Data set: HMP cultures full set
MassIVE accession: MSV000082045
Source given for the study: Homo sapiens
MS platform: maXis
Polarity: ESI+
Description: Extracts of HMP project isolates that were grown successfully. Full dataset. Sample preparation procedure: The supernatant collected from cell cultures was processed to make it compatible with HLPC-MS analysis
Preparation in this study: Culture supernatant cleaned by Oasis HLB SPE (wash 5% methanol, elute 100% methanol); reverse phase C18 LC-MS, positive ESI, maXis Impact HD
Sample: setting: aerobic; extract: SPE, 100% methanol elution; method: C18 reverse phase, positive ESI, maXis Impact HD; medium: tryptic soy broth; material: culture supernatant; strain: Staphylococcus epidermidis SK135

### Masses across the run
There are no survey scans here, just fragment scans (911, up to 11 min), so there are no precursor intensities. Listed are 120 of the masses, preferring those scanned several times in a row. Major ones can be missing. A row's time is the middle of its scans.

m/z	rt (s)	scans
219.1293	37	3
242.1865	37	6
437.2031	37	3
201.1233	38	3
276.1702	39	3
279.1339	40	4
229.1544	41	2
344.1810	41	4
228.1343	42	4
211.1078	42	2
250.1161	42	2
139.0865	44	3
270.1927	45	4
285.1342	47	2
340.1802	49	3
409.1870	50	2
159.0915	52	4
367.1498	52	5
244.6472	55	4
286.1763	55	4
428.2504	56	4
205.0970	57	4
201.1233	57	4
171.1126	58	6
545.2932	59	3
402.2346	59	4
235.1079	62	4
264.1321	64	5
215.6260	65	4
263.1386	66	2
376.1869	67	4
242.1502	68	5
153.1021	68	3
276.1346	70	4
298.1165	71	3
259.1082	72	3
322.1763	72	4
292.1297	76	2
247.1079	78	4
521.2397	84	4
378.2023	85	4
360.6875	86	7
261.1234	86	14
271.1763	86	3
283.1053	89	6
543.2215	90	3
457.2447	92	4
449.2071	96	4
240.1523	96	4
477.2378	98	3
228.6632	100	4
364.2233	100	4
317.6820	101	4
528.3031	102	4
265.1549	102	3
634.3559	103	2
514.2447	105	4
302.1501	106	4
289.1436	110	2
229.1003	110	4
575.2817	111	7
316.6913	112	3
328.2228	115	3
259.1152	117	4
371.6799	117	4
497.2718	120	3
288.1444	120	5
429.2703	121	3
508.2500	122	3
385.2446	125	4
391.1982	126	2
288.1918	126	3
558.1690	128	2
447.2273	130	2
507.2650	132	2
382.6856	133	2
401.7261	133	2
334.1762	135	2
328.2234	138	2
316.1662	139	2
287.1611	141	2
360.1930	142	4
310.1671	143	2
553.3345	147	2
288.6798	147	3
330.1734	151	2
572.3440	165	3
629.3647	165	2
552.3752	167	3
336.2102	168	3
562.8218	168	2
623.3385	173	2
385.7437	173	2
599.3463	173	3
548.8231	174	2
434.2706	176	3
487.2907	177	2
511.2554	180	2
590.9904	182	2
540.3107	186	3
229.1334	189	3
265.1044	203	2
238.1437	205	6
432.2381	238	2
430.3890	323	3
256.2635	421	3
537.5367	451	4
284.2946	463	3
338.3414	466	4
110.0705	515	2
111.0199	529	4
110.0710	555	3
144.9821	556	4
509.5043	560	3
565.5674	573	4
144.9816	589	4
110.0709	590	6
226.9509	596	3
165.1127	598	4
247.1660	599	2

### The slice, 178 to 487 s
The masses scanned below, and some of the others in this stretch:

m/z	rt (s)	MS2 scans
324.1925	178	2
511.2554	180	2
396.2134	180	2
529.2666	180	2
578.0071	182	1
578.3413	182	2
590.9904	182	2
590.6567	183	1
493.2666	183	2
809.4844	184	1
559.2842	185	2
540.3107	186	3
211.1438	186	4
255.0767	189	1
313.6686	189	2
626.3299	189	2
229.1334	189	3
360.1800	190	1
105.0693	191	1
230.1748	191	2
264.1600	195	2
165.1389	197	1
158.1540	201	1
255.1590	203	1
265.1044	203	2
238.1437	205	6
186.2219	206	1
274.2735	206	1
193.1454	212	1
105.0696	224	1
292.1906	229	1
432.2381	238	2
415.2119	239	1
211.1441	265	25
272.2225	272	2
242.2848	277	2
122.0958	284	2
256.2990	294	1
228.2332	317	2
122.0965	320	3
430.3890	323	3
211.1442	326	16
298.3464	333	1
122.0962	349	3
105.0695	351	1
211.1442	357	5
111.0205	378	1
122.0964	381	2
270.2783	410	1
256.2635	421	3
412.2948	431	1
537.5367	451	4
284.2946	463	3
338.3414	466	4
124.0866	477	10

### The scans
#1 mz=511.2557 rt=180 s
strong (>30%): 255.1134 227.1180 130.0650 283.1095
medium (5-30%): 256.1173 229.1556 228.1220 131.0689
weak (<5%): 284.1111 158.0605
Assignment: Assigned ions: 255.1134 C15H15N2O2+, 227.1180 C14H15N2O+, 130.0650 C9H8N+. Ion C27H35N4O6+, likely [M+H]+ of C27H34N4O6; structure open. Confidence 0.95.

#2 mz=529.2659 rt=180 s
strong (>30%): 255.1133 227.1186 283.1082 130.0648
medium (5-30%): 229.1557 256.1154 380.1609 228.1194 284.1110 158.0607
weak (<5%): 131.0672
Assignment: Ion formula probably C27H37N4O7+. This ion alone may not settle the call. Confidence 0.88.

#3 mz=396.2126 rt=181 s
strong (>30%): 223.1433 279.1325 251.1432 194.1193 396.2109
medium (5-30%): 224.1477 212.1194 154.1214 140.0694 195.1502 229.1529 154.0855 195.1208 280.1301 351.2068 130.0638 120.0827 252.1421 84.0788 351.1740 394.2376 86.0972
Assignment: Ion C19H30N3O6+, likely [M+H]+ of C19H29N3O6; structure open. This scan alone may not settle the call. Confidence 0.71.

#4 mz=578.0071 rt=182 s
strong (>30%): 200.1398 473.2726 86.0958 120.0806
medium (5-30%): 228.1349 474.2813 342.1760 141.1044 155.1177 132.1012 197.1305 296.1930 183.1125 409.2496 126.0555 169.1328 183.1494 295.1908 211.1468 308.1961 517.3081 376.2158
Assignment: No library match. No confident formula. By mass alone: 126.0555 C6H8NO2+, 120.0806 C8H10N+, 86.0958 C5H12N+.

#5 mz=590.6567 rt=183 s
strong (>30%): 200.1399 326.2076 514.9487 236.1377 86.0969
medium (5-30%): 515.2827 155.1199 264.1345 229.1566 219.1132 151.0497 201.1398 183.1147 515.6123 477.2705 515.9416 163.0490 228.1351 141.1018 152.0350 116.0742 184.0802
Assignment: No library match. No confident formula. By mass alone: 86.0969 C5H12N+.

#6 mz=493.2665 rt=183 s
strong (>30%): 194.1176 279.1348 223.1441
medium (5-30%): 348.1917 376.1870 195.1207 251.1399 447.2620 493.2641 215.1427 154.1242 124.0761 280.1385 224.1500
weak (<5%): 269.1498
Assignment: Peaks explained: 279.1348 C14H19N2O4+, 194.1176 C11H16NO2+. Ion C24H37N4O7+, likely [M+H]+ of C24H36N4O7; structure open. Confidence 0.87.

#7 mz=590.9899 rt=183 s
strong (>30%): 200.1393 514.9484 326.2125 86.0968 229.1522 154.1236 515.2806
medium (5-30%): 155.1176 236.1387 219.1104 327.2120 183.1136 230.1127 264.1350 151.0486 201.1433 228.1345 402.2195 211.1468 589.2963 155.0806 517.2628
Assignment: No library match. No confident formula. By mass alone: 86.0968 C5H12N+.

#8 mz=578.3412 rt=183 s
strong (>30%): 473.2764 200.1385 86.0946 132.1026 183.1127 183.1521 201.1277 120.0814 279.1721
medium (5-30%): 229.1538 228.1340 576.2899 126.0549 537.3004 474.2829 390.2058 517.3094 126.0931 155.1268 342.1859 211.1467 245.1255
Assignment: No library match. No confident formula. By mass alone: 132.1026 C6H14NO2+, 120.0814 C8H10N+.

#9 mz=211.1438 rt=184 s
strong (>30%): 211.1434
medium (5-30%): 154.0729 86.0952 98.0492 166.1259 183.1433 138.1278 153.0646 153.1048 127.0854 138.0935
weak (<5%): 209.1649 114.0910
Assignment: Assigned ions: 138.1278 C9H16N+, 86.0952 C5H12N+. [M+H]+ of C11H18N2O2: Cyclo(proline-leucine), CC(C)CC1NC(=O)C2CCCN2C1=O, or an isomer much like it. Confidence 0.93. Class: Carboxylic acids and derivatives.
Possible structures for C11H18N2O2 [M+H]+ (probability): Cyclo(proline-leucine), CC(C)CC1NC(=O)C2CCCN2C1=O: 43% | CCCCC1NC(=O)C2CCCN2C1=O: 6% | other: 51%

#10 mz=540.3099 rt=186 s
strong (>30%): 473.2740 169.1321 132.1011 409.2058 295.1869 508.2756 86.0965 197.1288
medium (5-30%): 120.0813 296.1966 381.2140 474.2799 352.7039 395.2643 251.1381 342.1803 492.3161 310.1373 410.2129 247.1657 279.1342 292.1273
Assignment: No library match. No confident formula. By mass alone: 120.0813 C8H10N+, 86.0965 C5H12N+.

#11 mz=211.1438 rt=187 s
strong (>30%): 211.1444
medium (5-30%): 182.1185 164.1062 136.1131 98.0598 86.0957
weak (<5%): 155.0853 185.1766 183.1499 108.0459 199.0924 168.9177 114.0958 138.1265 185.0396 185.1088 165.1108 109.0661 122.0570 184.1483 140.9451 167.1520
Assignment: Assigned ions: 183.1499 C10H19N2O+, 164.1062 C10H14NO+, 138.1265 C9H16N+, 98.0598 C5H8NO+, 86.0957 C5H12N+. Ion C11H19N2O2+, likely [M+H]+ of C11H18N2O2; structure open.

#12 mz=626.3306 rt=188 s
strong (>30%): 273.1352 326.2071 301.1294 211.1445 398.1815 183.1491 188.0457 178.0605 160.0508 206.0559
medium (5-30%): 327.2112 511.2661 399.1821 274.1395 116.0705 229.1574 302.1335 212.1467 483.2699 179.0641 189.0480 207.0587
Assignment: Assigned ions: 398.1815 C20H24N5O4+, 211.1445 C11H19N2O2+. Ion C31H44N7O7+, likely [M+H]+ of C31H43N7O7; structure open. Confidence 0.96. Class: Carboxylic acids and derivatives.

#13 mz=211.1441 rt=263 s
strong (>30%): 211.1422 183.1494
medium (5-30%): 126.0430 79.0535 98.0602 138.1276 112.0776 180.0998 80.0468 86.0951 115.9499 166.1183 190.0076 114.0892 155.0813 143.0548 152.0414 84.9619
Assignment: Assigned ions: 183.1494 C10H19N2O+, 79.0535 C6H7+. Composition C11H19N2O2+; not identified further. Confidence 0.96. Class: Carboxylic acids and derivatives.

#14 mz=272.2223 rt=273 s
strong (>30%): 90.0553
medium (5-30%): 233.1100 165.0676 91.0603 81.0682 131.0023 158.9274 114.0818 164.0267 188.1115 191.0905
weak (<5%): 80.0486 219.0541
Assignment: Fragment formulas: 90.0553 C3H8NO2+, 80.0486 C5H6N+. Ion C15H30NO3+, likely [M+H]+ of C15H29NO3; structure open. Confidence 0.90. Class: Carboxylic acids and derivatives.
Possible structures for C15H29NO3 [M+H]+ (probability): N-Dodecanoyl-N-methylglycine, CCCCCCCCCCCC(=O)N(C)CC(=O)O: 25% | 2-(dodecanoylamino)propanoic acid, CCCCCCCCCCCC(=O)NC(C)C(=O)O: 5% | other: 70%

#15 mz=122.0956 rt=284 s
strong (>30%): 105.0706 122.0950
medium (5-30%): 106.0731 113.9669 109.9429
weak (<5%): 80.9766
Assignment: Composition C8H12N+; not identified further. Confidence 1.00. Class: Benzene and substituted derivatives.

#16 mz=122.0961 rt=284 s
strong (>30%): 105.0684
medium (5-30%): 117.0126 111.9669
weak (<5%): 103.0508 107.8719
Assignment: Composition C8H12N+; not identified further. Confidence 1.00. Class: Benzene and substituted derivatives.

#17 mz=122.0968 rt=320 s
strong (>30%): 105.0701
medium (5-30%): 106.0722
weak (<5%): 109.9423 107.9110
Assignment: Composition C8H12N+; not identified further. Confidence 1.00.

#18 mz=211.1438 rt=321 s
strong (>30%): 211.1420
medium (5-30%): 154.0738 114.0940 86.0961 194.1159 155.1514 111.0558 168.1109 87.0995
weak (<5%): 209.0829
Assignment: Fragment formulas: 194.1159 C11H16NO2+, 111.0558 C5H7N2O+, 86.0961 C5H12N+. Ion C11H19N2O2+, likely [M+H]+ of C11H18N2O2; structure open. Confidence 0.95.
Possible structures for C11H18N2O2 [M+H]+ (probability): Cyclo(proline-leucine), CC(C)CC1NC(=O)C2CCCN2C1=O: 45% | CCCCC1NC(=O)C2CCCN2C1=O: 4% | other: 51%

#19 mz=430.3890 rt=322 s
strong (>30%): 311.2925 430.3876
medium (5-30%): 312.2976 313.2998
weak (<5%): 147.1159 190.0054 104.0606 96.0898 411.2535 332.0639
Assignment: Peaks explained: 311.2925 C20H39O2+, 147.1159 C11H15+. Composition C25H52NO4+; not identified further. Confidence 0.98.
Possible structures for C25H52NO4 [M]+ (probability): bis(2-hydroxyethyl)-methyl-(2-octadecanoyloxyethyl)azanium, CCCCCCCCCCCCCCCCCC(=O)OCC[N+](C)(CCO)CCO: 39% | other: 61%

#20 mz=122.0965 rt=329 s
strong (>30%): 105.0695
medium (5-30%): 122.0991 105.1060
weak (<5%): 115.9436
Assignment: Composition C8H12N+; not identified further. Confidence 1.00.

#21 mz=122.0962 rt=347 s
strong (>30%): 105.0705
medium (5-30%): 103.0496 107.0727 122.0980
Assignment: Composition C8H12N+; not identified further. Confidence 1.00.

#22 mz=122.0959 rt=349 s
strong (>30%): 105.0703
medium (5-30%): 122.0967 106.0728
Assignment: Composition C8H12N+; not identified further. Confidence 1.00.

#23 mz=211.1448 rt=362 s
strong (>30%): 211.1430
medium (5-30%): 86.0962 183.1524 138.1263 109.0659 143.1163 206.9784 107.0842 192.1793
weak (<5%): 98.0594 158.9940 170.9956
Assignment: Fragment formulas: 143.1163 C7H15N2O+, 138.1263 C9H16N+, 107.0842 C8H11+, 98.0594 C5H8NO+, 86.0962 C5H12N+. Ion C11H19N2O2+, likely [M+H]+ of C11H18N2O2; structure open. Confidence 0.95.
Possible structures for C11H18N2O2 [M+H]+ (probability): Cyclo(proline-leucine), CC(C)CC1NC(=O)C2CCCN2C1=O: 34% | CCCCC1NC(=O)C2CCCN2C1=O: 3% | other: 63%

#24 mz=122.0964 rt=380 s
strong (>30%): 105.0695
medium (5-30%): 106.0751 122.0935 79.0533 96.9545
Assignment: Assigned ions: 105.0695 C8H9+, 79.0533 C6H7+. Composition C8H12N+; not identified further. Confidence 1.00. Class: Benzene and substituted derivatives.

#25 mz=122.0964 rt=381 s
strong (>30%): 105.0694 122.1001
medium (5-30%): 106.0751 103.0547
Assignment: Composition C8H12N+; not identified further. Confidence 1.00. Class: Benzene and substituted derivatives.

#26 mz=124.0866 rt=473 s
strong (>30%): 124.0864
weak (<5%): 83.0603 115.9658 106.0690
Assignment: Composition C6H10N3+; not identified further. Confidence 0.98.

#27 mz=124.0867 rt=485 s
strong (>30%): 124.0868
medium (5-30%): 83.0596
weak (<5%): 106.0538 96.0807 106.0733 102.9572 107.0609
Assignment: Assigned ions: 107.0609 C6H7N2+, 83.0596 C4H7N2+. Composition C6H10N3+; not identified further. Confidence 1.00.

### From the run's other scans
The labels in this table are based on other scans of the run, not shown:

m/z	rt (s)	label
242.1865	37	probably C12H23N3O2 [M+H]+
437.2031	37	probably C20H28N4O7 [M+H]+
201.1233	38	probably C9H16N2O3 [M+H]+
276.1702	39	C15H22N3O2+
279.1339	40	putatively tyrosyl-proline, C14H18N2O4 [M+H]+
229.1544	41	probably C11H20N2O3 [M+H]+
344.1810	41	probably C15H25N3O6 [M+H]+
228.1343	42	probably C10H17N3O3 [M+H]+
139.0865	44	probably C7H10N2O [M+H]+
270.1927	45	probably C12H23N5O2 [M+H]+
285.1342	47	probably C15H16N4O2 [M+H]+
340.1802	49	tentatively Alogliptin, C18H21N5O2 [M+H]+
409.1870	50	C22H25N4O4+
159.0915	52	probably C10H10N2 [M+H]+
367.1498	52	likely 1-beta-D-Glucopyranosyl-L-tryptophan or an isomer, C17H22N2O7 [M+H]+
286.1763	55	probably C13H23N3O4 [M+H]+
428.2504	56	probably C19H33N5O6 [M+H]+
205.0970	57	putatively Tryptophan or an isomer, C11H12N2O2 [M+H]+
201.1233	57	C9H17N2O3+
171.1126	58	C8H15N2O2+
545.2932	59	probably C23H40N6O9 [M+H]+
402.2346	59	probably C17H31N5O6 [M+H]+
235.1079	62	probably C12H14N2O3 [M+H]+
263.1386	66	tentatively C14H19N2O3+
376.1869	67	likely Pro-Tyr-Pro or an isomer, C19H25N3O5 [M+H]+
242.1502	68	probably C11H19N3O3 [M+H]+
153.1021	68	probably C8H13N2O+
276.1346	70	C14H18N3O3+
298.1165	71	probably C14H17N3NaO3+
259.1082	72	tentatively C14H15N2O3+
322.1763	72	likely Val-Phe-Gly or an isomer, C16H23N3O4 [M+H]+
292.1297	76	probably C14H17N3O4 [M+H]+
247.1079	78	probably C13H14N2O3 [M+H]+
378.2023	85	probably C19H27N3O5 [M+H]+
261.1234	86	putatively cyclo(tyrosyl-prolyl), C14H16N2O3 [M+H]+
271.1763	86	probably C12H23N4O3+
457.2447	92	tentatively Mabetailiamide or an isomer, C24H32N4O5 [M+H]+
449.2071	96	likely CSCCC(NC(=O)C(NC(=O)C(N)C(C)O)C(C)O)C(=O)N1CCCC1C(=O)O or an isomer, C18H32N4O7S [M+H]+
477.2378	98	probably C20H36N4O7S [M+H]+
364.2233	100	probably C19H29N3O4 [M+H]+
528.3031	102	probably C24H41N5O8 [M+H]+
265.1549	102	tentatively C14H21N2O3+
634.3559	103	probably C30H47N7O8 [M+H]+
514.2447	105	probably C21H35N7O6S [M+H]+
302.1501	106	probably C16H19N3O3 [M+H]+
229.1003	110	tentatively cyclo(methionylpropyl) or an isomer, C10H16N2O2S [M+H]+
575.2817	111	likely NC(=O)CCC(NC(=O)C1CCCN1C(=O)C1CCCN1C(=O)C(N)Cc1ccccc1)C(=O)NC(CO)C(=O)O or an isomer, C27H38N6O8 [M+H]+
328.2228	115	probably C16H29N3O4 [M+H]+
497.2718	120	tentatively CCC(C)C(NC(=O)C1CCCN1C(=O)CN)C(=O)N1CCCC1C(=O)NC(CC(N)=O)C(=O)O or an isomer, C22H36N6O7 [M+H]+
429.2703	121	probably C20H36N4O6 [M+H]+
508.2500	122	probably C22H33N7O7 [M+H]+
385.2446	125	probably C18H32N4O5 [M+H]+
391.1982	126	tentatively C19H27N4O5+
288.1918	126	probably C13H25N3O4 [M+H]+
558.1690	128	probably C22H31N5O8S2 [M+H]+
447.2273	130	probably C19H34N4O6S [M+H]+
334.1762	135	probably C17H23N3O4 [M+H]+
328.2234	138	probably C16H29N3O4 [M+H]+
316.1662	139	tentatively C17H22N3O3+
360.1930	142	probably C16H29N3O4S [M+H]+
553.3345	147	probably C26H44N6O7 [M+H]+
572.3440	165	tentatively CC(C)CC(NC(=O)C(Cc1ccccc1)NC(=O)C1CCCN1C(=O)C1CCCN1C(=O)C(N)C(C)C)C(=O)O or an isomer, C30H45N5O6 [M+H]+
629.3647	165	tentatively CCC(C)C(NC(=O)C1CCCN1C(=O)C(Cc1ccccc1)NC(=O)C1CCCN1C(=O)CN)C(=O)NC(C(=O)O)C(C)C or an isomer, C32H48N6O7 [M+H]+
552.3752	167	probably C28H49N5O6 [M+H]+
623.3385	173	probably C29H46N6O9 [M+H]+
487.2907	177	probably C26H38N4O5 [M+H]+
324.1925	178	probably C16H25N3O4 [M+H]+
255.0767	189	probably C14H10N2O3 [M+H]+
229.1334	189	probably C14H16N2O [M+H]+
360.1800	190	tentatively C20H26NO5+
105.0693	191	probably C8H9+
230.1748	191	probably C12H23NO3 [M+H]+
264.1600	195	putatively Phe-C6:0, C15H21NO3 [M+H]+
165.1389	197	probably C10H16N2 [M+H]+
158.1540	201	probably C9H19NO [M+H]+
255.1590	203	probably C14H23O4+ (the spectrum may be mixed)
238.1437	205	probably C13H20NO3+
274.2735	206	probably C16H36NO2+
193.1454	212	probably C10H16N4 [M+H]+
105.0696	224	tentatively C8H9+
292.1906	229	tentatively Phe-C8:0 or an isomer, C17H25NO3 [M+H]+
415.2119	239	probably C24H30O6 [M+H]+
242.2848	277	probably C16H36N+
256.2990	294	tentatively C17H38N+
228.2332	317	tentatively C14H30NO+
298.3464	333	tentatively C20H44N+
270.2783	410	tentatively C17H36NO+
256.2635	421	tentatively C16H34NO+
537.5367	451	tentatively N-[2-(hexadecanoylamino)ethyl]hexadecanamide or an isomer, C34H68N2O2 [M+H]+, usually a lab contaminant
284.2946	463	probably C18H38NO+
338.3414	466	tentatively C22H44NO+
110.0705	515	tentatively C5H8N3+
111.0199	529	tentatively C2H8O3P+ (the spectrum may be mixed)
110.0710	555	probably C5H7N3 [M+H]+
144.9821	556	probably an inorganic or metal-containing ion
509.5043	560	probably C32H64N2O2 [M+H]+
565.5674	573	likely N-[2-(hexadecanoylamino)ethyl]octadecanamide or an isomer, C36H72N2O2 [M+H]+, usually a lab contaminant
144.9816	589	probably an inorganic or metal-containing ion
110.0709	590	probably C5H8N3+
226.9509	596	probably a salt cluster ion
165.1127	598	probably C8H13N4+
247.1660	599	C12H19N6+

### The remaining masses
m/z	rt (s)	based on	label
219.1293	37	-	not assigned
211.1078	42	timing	probably [M+H-NH3]+ of the molecule that gives 228.1343 (C10H17N3O3)
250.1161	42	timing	probably [M+Na]+ of the molecule that gives 228.1343 (C10H17N3O3)
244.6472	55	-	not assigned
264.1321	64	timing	probably [M+Na]+ of the molecule that gives 242.1502 (C11H19N3O3)
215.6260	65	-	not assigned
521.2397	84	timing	probably [2M+H]+ of the molecule that gives 261.1234 (putatively cyclo(tyrosyl-prolyl))
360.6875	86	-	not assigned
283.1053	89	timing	probably [M+Na]+ of the molecule that gives 261.1234 (putatively cyclo(tyrosyl-prolyl))
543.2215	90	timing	probably [2M+Na]+ of the molecule that gives 261.1234 (putatively cyclo(tyrosyl-prolyl))
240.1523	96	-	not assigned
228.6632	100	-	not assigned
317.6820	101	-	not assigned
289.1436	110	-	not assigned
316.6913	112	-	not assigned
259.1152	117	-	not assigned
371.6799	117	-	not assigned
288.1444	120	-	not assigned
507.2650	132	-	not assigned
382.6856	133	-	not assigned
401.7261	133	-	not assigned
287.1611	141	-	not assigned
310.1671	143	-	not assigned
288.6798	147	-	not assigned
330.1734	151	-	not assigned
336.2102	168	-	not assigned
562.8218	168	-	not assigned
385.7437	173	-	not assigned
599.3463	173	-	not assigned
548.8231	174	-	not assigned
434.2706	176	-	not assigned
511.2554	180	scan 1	probably C27H34N4O6 [M+H]+
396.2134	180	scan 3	probably C19H29N3O6 [M+H]+
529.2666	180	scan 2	tentatively C27H37N4O7+
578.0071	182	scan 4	not assigned
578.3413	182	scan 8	not assigned
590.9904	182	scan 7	not assigned
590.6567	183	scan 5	not assigned
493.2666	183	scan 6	probably C24H36N4O7 [M+H]+
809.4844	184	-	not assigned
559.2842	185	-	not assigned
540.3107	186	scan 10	not assigned
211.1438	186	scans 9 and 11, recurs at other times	Cyclo(proline-leucine) or an isomer, C11H18N2O2 [M+H]+ (perhaps background, or a peak's tail)
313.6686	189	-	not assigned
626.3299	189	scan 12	probably C31H43N7O7 [M+H]+
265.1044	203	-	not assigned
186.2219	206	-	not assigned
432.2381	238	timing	probably [M+NH4]+ of the molecule that gives 415.2119 (C24H30O6)
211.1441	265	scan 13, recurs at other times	C11H19N2O2+ (perhaps background, or a peak's tail)
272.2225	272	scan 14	probably C15H29NO3 [M+H]+
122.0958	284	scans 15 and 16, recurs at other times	C8H12N+ (perhaps background, or a peak's tail)
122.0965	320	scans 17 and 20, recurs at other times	C8H12N+ (perhaps background, or a peak's tail)
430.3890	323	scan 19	C25H52NO4+
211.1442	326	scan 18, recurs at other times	probably C11H18N2O2 [M+H]+ (perhaps background, or a peak's tail)
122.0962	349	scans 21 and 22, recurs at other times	C8H12N+ (perhaps background, or a peak's tail)
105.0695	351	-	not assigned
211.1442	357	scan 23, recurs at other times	probably C11H18N2O2 [M+H]+ (perhaps background, or a peak's tail)
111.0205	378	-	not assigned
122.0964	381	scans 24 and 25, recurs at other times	C8H12N+ (perhaps background, or a peak's tail)
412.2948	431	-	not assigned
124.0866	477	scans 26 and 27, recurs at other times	C6H10N3+ (perhaps background, or a peak's tail)

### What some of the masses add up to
- At 42 s, 3 masses probably come from one molecule, C10H17N3O3: 228.1343 [M+H]+, 250.1161 [M+Na]+ and 211.1078 [M+H-NH3]+.
- At 68 s, 2 masses probably come from one molecule, C11H19N3O3: 242.1502 [M+H]+ and 264.1321 [M+Na]+.
- At 86 s, 4 masses probably come from one molecule, putatively cyclo(tyrosyl-prolyl) (C14H16N2O3): 261.1234 [M+H]+, 283.1053 [M+Na]+, 521.2397 [2M+H]+ and 543.2215 [2M+Na]+.
- At 239 s, 2 masses probably come from one molecule, C24H30O6: 415.2119 [M+H]+ and 432.2381 [M+NH4]+.